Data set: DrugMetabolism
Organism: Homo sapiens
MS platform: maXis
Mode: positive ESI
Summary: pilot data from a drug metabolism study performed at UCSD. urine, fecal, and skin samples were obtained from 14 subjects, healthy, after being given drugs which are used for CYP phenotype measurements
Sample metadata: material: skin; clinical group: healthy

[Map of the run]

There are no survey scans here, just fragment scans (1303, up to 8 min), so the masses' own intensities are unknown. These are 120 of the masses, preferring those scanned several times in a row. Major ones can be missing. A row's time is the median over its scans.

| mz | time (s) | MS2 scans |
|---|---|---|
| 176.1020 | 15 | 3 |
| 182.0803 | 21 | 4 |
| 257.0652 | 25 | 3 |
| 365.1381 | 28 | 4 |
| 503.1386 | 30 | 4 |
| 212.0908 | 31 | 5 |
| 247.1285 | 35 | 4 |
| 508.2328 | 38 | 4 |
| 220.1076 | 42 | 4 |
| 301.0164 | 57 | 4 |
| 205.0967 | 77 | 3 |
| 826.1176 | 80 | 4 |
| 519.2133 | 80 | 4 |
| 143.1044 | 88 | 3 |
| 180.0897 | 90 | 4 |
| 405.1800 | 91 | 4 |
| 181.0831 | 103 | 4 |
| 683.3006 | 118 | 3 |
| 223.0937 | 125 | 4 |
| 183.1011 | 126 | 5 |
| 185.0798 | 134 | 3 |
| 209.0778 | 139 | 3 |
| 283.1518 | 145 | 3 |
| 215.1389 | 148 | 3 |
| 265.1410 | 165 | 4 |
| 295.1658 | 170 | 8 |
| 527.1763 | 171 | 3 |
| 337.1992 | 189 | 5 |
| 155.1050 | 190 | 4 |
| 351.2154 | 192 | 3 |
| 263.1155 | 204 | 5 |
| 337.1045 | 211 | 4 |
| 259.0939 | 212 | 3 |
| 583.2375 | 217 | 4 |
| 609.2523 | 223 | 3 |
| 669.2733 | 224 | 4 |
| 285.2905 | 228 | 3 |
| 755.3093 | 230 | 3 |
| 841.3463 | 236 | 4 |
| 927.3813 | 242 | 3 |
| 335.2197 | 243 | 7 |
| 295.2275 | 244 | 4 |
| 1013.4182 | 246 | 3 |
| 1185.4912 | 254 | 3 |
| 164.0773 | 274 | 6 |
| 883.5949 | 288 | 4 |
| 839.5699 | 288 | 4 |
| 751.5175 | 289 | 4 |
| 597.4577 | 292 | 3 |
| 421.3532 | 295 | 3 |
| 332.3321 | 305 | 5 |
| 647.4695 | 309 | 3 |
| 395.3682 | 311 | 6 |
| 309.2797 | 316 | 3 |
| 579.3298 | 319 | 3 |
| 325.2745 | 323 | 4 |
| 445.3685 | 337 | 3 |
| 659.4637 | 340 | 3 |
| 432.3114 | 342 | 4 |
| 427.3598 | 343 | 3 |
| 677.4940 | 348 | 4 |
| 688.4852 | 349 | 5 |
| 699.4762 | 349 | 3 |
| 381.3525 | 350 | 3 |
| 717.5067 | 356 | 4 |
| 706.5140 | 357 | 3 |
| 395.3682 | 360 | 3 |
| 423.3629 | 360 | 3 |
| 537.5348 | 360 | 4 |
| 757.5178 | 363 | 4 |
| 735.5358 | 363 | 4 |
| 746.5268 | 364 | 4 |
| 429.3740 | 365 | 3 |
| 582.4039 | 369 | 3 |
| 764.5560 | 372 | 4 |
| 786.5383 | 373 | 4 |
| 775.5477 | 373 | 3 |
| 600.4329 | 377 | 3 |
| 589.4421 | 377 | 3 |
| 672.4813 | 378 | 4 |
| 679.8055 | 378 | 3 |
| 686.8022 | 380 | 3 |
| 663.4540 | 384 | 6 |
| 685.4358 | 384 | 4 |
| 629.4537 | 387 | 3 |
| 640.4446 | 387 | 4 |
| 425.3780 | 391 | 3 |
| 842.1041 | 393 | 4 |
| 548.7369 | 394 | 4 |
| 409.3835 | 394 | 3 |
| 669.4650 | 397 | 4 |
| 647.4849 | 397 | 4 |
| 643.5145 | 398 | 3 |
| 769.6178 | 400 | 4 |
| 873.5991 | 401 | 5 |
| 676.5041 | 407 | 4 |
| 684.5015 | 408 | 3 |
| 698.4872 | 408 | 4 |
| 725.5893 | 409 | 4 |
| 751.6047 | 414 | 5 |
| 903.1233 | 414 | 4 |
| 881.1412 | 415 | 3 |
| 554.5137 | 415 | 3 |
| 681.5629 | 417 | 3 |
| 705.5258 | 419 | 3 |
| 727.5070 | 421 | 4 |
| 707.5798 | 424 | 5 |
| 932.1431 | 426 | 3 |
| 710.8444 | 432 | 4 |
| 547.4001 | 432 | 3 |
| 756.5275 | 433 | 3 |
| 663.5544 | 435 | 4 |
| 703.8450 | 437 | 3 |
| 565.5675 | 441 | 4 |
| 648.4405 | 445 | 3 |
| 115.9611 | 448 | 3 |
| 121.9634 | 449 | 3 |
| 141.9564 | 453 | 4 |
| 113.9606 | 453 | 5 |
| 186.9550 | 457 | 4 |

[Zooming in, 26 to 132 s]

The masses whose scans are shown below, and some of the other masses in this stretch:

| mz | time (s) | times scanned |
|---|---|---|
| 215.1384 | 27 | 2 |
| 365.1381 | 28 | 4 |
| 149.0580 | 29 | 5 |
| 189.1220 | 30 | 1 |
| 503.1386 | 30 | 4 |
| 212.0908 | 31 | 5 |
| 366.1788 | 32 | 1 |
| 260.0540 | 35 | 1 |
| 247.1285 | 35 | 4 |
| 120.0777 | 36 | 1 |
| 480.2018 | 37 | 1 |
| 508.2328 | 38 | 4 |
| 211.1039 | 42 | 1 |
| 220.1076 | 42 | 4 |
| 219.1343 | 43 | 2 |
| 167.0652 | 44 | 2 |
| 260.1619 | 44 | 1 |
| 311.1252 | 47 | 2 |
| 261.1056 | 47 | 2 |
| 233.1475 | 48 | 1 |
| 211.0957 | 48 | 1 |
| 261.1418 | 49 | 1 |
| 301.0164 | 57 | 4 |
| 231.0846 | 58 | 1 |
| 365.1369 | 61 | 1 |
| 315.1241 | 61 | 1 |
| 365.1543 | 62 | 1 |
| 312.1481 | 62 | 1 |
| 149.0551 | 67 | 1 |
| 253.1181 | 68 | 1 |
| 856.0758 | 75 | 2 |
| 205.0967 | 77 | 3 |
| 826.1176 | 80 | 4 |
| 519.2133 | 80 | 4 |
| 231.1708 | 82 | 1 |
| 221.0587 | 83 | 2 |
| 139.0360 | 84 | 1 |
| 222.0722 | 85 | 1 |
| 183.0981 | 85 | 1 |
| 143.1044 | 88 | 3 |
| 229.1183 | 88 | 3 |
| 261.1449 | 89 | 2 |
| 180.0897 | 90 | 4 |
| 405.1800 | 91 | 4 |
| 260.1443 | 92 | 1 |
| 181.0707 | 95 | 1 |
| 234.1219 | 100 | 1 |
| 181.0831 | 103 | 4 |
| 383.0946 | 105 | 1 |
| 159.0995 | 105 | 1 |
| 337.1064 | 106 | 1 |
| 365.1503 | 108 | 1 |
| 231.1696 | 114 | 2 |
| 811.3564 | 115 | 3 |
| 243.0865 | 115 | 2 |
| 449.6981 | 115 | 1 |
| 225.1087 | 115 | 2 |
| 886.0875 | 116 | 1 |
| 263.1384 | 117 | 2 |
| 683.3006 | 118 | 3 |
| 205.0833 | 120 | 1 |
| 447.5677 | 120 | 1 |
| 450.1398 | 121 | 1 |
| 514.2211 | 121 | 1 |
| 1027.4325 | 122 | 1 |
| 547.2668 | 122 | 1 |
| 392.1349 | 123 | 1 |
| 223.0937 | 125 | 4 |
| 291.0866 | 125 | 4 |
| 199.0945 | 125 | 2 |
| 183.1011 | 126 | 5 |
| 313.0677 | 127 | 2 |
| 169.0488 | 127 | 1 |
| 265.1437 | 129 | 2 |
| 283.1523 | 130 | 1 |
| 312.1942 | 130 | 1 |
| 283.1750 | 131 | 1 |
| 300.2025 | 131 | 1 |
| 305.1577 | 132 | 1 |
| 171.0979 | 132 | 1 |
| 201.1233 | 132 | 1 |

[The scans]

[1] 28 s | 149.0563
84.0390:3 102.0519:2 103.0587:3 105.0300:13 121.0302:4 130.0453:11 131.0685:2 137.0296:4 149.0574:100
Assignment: Ion formula probably C7H10NaO2+. A better scan would help confirm this.

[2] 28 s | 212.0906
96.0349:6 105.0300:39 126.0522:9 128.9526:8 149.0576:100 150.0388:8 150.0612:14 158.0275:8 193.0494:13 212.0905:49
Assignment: Likely formula C10H10O4 ([M+NH4]+, ion C10H14NO4+).
Assigned peaks: 149.0576 C9H9O2+; 212.0905 C10H14NO4+ (precursor)
Structure candidates for C10H10O4 [M+NH4]+, most likely first: 19% 2-formyloxyethyl benzoate, O=COCCOC(=O)c1ccccc1 (in silico); 81% other

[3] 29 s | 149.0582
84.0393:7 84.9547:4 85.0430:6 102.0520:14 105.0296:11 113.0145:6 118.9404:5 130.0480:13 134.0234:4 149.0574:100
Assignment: Ion formula probably C7H10NaO2+. A better scan would help confirm this.

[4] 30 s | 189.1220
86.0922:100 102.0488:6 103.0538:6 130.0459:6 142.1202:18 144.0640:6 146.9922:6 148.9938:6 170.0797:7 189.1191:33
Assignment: Ion formula probably C8H17N2O3+. Some main peaks are unassigned, so the spectrum may be mixed.

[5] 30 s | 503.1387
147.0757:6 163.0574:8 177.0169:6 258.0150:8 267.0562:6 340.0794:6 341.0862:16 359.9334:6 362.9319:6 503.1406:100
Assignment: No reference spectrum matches. Formula: undetermined. Losses from the precursor: C6H10O5 to 341.0862.

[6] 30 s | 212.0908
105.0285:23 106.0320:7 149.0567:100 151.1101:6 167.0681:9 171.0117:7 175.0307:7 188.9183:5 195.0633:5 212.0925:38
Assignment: Ion formula probably C10H14NO4+. Some main peaks are unassigned, so the spectrum may be mixed.

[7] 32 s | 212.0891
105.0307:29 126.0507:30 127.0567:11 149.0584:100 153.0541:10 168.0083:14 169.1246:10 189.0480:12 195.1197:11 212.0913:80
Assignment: Ion formula probably C10H14NO4+. A better scan would help confirm this.

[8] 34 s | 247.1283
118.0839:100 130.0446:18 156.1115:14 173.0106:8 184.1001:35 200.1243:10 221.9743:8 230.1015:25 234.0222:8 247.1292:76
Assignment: Likely formula C10H18N2O5 ([M+H]+, ion C10H19N2O5+).

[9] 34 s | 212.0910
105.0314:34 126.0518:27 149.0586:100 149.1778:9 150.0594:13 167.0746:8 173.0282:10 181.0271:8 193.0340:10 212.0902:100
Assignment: Ion formula probably C10H14NO4+.
Assigned peaks: 105.0314 C7H5O+; 149.0586 C9H9O2+; 212.0902 C10H14NO4+ (precursor)
Structure candidates for C10H10O4 [M+NH4]+, most likely first: 15% 2-formyloxyethyl benzoate, O=COCCOC(=O)c1ccccc1 (in silico); 85% other

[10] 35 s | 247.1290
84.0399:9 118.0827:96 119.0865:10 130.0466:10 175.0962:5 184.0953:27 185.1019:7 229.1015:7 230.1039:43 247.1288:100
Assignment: Composition C10H19N2O5+; not identified further. A better scan would help confirm this.

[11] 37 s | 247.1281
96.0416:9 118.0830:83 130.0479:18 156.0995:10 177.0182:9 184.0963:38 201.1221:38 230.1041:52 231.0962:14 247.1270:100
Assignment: Likely formula C10H18N2O5 ([M+H]+, ion C10H19N2O5+).

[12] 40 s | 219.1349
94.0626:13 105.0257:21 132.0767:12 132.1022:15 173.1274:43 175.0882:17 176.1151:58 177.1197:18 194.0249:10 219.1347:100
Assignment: Composition C9H19N2O4+; not identified further. A better scan would help confirm this.

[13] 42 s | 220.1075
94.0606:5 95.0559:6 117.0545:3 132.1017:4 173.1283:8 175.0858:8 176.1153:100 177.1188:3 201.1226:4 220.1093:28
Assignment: Ion formula probably C11H14N3O2+. This spectrum alone may not be enough to confirm it.

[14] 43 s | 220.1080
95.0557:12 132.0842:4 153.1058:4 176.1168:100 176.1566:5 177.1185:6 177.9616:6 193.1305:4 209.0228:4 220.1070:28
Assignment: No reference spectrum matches. Candidate ion formulas, none certain: C11H14N3O2+ 0.09. Losses from the precursor: CO2 to 176.1168.

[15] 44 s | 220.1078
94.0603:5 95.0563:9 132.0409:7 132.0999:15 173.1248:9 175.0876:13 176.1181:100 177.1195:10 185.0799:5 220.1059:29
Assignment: Ion formula probably C11H14N3O2+. This spectrum alone may not be enough to confirm it.
Assigned peaks: 175.0876 C10H11N2O+; 176.1181 C10H14N3+; 220.1059 C11H14N3O2+ (precursor)

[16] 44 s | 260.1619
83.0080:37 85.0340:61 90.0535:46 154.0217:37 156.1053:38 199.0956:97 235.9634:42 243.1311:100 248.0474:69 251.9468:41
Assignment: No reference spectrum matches. Formula: undetermined. Fragments with one fitting formula: 90.0535 C3H8NO2+.

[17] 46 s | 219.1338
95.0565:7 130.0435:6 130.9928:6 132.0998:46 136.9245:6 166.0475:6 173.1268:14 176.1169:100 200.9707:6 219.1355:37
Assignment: Composition C9H19N2O4+; not identified further. A better scan would help confirm this.

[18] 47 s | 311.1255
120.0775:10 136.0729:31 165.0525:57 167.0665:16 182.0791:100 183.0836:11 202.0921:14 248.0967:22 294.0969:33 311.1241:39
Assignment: Likely Glutamyltyrosine, NC(CCC(=O)NC(Cc1ccc(O)cc1)C(=O)O)C(=O)O (C14H18N2O6, [M+H]+). Likely class: Carboxylic acids and derivatives.
Assigned peaks: 165.0525 C9H9O3+ from *C(Cc1ccc(O)cc1)C(=O)O; 167.0665 C4H11N2O5+; 182.0791 C9H12NO3+ from *NC(Cc1ccc(O)cc1)C(=O)O; 294.0969 C14H16NO6+; 311.1241 C14H19N2O6+ (precursor)
Structure candidates for C14H18N2O6 [M+H]+, most likely first: 79% Glutamyltyrosine, NC(CCC(=O)NC(Cc1ccc(O)cc1)C(=O)O)C(=O)O; 21% other

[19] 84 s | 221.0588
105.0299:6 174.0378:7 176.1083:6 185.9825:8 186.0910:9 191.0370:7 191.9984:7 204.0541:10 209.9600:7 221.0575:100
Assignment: Composition C10H10ClN4+; not identified further. A better scan would help confirm this.

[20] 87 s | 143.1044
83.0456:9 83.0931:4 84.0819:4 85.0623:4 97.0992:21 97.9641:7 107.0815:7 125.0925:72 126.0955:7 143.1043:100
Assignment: Ion formula probably C6H16NaO2+. This ion alone may not settle the call.
Assigned peaks: 83.0456 C3H8NaO+; 125.0925 C6H14NaO+; 143.1043 C6H16NaO2+ (precursor)

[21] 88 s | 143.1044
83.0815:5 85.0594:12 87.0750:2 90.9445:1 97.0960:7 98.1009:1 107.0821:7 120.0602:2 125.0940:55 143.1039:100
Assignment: Ion formula probably C6H16NaO2+. This ion alone may not settle the call.
Assigned peaks: 125.0940 C6H14NaO+; 143.1039 C6H16NaO2+ (precursor)

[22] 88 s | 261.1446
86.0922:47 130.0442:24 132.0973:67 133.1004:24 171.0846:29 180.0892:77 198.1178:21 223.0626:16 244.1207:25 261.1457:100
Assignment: Ion formula probably C11H21N2O5+.

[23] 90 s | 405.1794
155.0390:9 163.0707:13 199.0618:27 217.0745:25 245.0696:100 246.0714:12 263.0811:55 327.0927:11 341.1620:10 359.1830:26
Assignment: Ion formula probably C24H25N2O4+. A better scan would help confirm this.
Assigned peaks: 163.0707 C5H11N2O4+; 217.0745 C15H9N2+; 245.0696 C16H9N2O+; 263.0811 C16H11N2O2+; 341.1620 C23H21N2O+

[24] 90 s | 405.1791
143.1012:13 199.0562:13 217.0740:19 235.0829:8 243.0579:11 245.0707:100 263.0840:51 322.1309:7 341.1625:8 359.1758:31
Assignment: Ion formula probably C24H25N2O4+. A better scan would help confirm this.
Assigned peaks: 217.0740 C15H9N2+; 245.0707 C16H9N2O+; 263.0840 C21H11+; 341.1625 C23H21N2O+; 359.1758 C23H23N2O2+

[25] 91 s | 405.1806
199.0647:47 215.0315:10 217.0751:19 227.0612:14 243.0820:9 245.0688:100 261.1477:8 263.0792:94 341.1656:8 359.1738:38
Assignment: Ion formula probably C24H25N2O4+. A better scan would help confirm this.
Assigned peaks: 215.0315 C12H7O4+; 217.0751 C15H9N2+; 245.0688 C16H9N2O+; 261.1477 C16H21O3+; 263.0792 C16H11N2O2+; 341.1656 C23H21N2O+; 359.1738 C23H23N2O2+

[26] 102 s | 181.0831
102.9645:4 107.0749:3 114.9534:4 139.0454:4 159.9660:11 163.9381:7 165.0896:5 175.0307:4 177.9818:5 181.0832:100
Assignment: Likely inorganic or metal-containing ion. A better scan would help confirm this.

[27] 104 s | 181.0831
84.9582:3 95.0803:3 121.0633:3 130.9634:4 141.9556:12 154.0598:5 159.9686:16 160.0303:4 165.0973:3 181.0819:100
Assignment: Likely inorganic or metal-containing ion. A better scan would help confirm this.

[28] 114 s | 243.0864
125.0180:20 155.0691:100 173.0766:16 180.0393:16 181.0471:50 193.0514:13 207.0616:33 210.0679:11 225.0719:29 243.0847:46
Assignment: Ion formula probably C11H15O6+.
Assigned peaks: 155.0691 C8H11O3+; 181.0471 C9H9O4+; 243.0847 C11H15O6+ (precursor)
Structure candidates for C11H14O6 [M+H]+, most likely first: 21% 2,3-dihydroxy-1-(4-hydroxy-3,5-dimethoxyphenyl)propan-1-one, COc1cc(C(=O)C(O)CO)cc(OC)c1O; 8% 2-hydroxyethyl 3-ethyl-2,4,6-trihydroxybenzoate, CCc1c(O)cc(O)c(C(=O)OCCO)c1O; 8% COc1cc(C(=O)C(O)CO)cc(CO)c1O; 63% other

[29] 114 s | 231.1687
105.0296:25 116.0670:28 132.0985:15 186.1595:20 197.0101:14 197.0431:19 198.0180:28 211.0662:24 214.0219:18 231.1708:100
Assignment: Ion formula probably C11H23N2O3+. A better scan would help confirm this. Some main peaks are unassigned, so the spectrum may be mixed.

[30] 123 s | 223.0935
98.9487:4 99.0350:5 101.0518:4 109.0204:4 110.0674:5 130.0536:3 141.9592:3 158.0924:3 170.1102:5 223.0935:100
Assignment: Ion formula probably C10H16NaO4+. A better scan would help confirm this.

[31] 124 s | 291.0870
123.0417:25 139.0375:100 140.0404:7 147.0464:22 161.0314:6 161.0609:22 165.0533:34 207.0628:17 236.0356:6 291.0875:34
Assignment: Likely formula C15H14O6 ([M+H]+, ion C15H15O6+). A better scan would help confirm this.
Assigned peaks: 139.0375 C7H7O3+; 165.0533 C9H9O3+; 207.0628 C11H11O4+; 291.0875 C15H15O6+ (precursor)
Structure candidates for C15H14O6 [M+H]+, most likely first: 24% epicatechin, Oc1cc(O)c2c(c1)OC(c1ccc(O)c(O)c1)C(O)C2; 5% 3`,4,4`,5,7-Pentahydroxyflavan, Oc1cc(O)c2c(c1)OC(c1ccc(O)c(O)c1)CC2O; 71% other

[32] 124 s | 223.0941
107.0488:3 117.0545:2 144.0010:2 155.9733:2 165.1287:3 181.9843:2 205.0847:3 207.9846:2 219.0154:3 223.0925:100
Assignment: Composition C10H16NaO4+; not identified further. A better scan would help confirm this.

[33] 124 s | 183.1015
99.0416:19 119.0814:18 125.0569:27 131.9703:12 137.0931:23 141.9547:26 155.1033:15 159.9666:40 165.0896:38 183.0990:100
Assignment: Likely formula C10H14O3 ([M+H]+, ion C10H15O3+).

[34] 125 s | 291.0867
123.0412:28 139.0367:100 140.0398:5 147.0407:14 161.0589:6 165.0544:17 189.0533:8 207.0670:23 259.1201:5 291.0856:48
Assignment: Composition C15H15O6+; not identified further. A better scan would help confirm this.
Assigned peaks: 139.0367 C7H7O3+; 161.0589 C10H9O2+; 165.0544 C9H9O3+; 189.0533 C11H9O3+; 291.0856 C15H15O6+ (precursor)
Structure candidates for C15H14O6 [M+H]+, most likely first: 24% epicatechin, Oc1cc(O)c2c(c1)OC(c1ccc(O)c(O)c1)C(O)C2; 76% other

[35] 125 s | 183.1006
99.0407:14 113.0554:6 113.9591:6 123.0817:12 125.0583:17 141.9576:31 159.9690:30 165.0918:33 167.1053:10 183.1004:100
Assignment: Ion formula probably C10H15O3+.

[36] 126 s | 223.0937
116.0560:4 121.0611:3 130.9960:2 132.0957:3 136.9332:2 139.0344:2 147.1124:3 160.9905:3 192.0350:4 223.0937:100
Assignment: Ion formula probably C10H16NaO4+. A better scan would help confirm this.

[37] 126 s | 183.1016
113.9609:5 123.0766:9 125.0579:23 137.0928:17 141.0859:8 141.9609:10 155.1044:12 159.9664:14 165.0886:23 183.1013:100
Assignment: Composition C10H15O3+; not identified further. A better scan would help confirm this.

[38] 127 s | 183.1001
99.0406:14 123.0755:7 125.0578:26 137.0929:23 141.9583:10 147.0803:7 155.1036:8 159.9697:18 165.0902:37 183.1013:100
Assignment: Ion formula probably C10H15O3+.

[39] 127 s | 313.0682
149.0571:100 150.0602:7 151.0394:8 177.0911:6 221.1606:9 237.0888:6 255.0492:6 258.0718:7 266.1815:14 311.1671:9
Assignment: Appears at about the same time as scan 31, and together they fit one molecule, C15H14O6, as [M+H]+ there and [M+Na]+ here. [M+Na]+ of C15H14O6; a weak lead is epicatechin, Oc1cc(O)c2c(c1)OC(c1ccc(O)c(O)c1)C(O)C2 or something close to it. This ion alone may not settle the call.
Assigned peaks: 149.0571 C7H10NaO2+; 151.0394 C8H7O3+; 177.0911 C11H13O2+

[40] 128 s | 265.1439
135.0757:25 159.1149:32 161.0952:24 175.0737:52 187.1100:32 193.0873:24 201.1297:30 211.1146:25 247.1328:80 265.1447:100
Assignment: Composition C15H21O4+; not identified further.

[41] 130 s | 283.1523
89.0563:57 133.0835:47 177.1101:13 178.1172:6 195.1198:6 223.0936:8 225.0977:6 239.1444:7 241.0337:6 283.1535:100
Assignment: Ion formula probably C15H23O5+. A better scan would help confirm this.

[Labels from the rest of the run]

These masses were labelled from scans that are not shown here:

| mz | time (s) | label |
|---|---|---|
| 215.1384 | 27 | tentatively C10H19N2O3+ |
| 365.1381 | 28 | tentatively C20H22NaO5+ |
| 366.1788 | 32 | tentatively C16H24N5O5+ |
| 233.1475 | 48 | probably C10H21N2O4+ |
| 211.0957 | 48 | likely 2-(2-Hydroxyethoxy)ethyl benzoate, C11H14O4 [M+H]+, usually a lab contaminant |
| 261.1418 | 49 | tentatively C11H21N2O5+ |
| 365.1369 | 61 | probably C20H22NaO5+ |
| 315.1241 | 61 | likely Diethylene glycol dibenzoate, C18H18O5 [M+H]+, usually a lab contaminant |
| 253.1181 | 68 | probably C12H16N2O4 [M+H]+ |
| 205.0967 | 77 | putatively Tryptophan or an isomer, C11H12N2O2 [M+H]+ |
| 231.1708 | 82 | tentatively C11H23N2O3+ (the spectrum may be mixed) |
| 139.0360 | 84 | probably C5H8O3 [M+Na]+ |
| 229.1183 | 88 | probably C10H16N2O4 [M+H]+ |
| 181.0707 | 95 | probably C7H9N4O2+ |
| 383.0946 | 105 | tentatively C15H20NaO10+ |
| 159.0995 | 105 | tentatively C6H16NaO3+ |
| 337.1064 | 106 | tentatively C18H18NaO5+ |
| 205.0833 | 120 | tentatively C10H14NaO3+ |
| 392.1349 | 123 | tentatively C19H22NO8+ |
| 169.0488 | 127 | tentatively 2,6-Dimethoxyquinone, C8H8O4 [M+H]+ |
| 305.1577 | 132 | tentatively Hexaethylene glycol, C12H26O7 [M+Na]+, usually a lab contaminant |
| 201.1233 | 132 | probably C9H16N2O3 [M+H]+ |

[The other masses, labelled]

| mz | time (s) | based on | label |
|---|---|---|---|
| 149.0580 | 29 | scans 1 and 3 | tentatively C7H10NaO2+ |
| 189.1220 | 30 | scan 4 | tentatively C8H17N2O3+ (the spectrum may be mixed) |
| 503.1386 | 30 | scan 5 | no label |
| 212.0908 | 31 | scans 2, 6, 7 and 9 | probably C10H10O4 [M+NH4]+ |
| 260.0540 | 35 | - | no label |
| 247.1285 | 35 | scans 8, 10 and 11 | probably C10H18N2O5 [M+H]+ |
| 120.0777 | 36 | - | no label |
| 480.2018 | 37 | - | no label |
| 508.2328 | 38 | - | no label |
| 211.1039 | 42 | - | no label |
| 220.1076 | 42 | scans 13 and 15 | tentatively C11H14N3O2+ |
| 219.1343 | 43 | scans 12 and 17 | probably C9H19N2O4+ |
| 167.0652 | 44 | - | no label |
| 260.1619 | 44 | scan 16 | no label |
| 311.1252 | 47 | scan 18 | likely Glutamyltyrosine, C14H18N2O6 [M+H]+ |
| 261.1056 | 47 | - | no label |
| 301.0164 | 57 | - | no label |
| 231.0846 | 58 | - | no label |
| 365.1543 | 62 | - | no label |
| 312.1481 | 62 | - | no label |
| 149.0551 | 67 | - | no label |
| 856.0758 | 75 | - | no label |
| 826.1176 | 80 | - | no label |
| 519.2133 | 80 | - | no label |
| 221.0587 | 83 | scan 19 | probably C10H10ClN4+ |
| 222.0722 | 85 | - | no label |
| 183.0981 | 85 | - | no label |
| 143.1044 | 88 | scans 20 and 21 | tentatively C6H16NaO2+ |
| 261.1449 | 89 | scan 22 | tentatively C11H21N2O5+ |
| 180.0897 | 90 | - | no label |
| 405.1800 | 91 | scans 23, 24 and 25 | tentatively C24H25N2O4+ |
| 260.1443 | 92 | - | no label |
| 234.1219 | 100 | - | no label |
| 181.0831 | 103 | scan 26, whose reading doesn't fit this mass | no label |
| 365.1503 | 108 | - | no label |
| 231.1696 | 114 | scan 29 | tentatively C11H23N2O3+ (the spectrum may be mixed) |
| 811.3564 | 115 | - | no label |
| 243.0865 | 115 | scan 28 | tentatively C11H15O6+ |
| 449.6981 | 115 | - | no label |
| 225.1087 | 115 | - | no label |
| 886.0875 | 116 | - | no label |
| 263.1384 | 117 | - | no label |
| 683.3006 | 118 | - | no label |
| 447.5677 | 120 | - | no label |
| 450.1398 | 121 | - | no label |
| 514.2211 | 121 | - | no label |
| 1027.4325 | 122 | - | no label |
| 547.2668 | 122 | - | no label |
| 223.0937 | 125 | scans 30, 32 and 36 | tentatively C10H16NaO4+ |
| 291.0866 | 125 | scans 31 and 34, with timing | probably [M+H]+ of the molecule that gives 313.0677 (tentatively epicatechin or an isomer) |
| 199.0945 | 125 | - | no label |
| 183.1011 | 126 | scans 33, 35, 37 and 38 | probably C10H14O3 [M+H]+ |
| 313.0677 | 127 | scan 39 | tentatively epicatechin or an isomer, C15H14O6 [M+Na]+ |
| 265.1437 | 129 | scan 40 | probably C15H21O4+ |
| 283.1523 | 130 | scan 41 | tentatively C15H23O5+ |
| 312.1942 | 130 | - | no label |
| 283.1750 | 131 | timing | probably [M+H]+ of the molecule that gives 305.1577 (tentatively Hexaethylene glycol), usually a lab contaminant |
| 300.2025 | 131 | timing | probably [M+NH4]+ of the molecule that gives 305.1577 (tentatively Hexaethylene glycol), usually a lab contaminant |
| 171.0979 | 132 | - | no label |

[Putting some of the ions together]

- At 127 s, 2 masses probably come from one molecule, tentatively epicatechin or an isomer (C15H14O6): 313.0677 [M+Na]+ and 291.0866 [M+H]+.
- At 132 s, 3 masses probably come from one molecule, tentatively Hexaethylene glycol (C12H26O7), usually a lab contaminant: 305.1577 [M+Na]+, 283.1750 [M+H]+ and 300.2025 [M+NH4]+.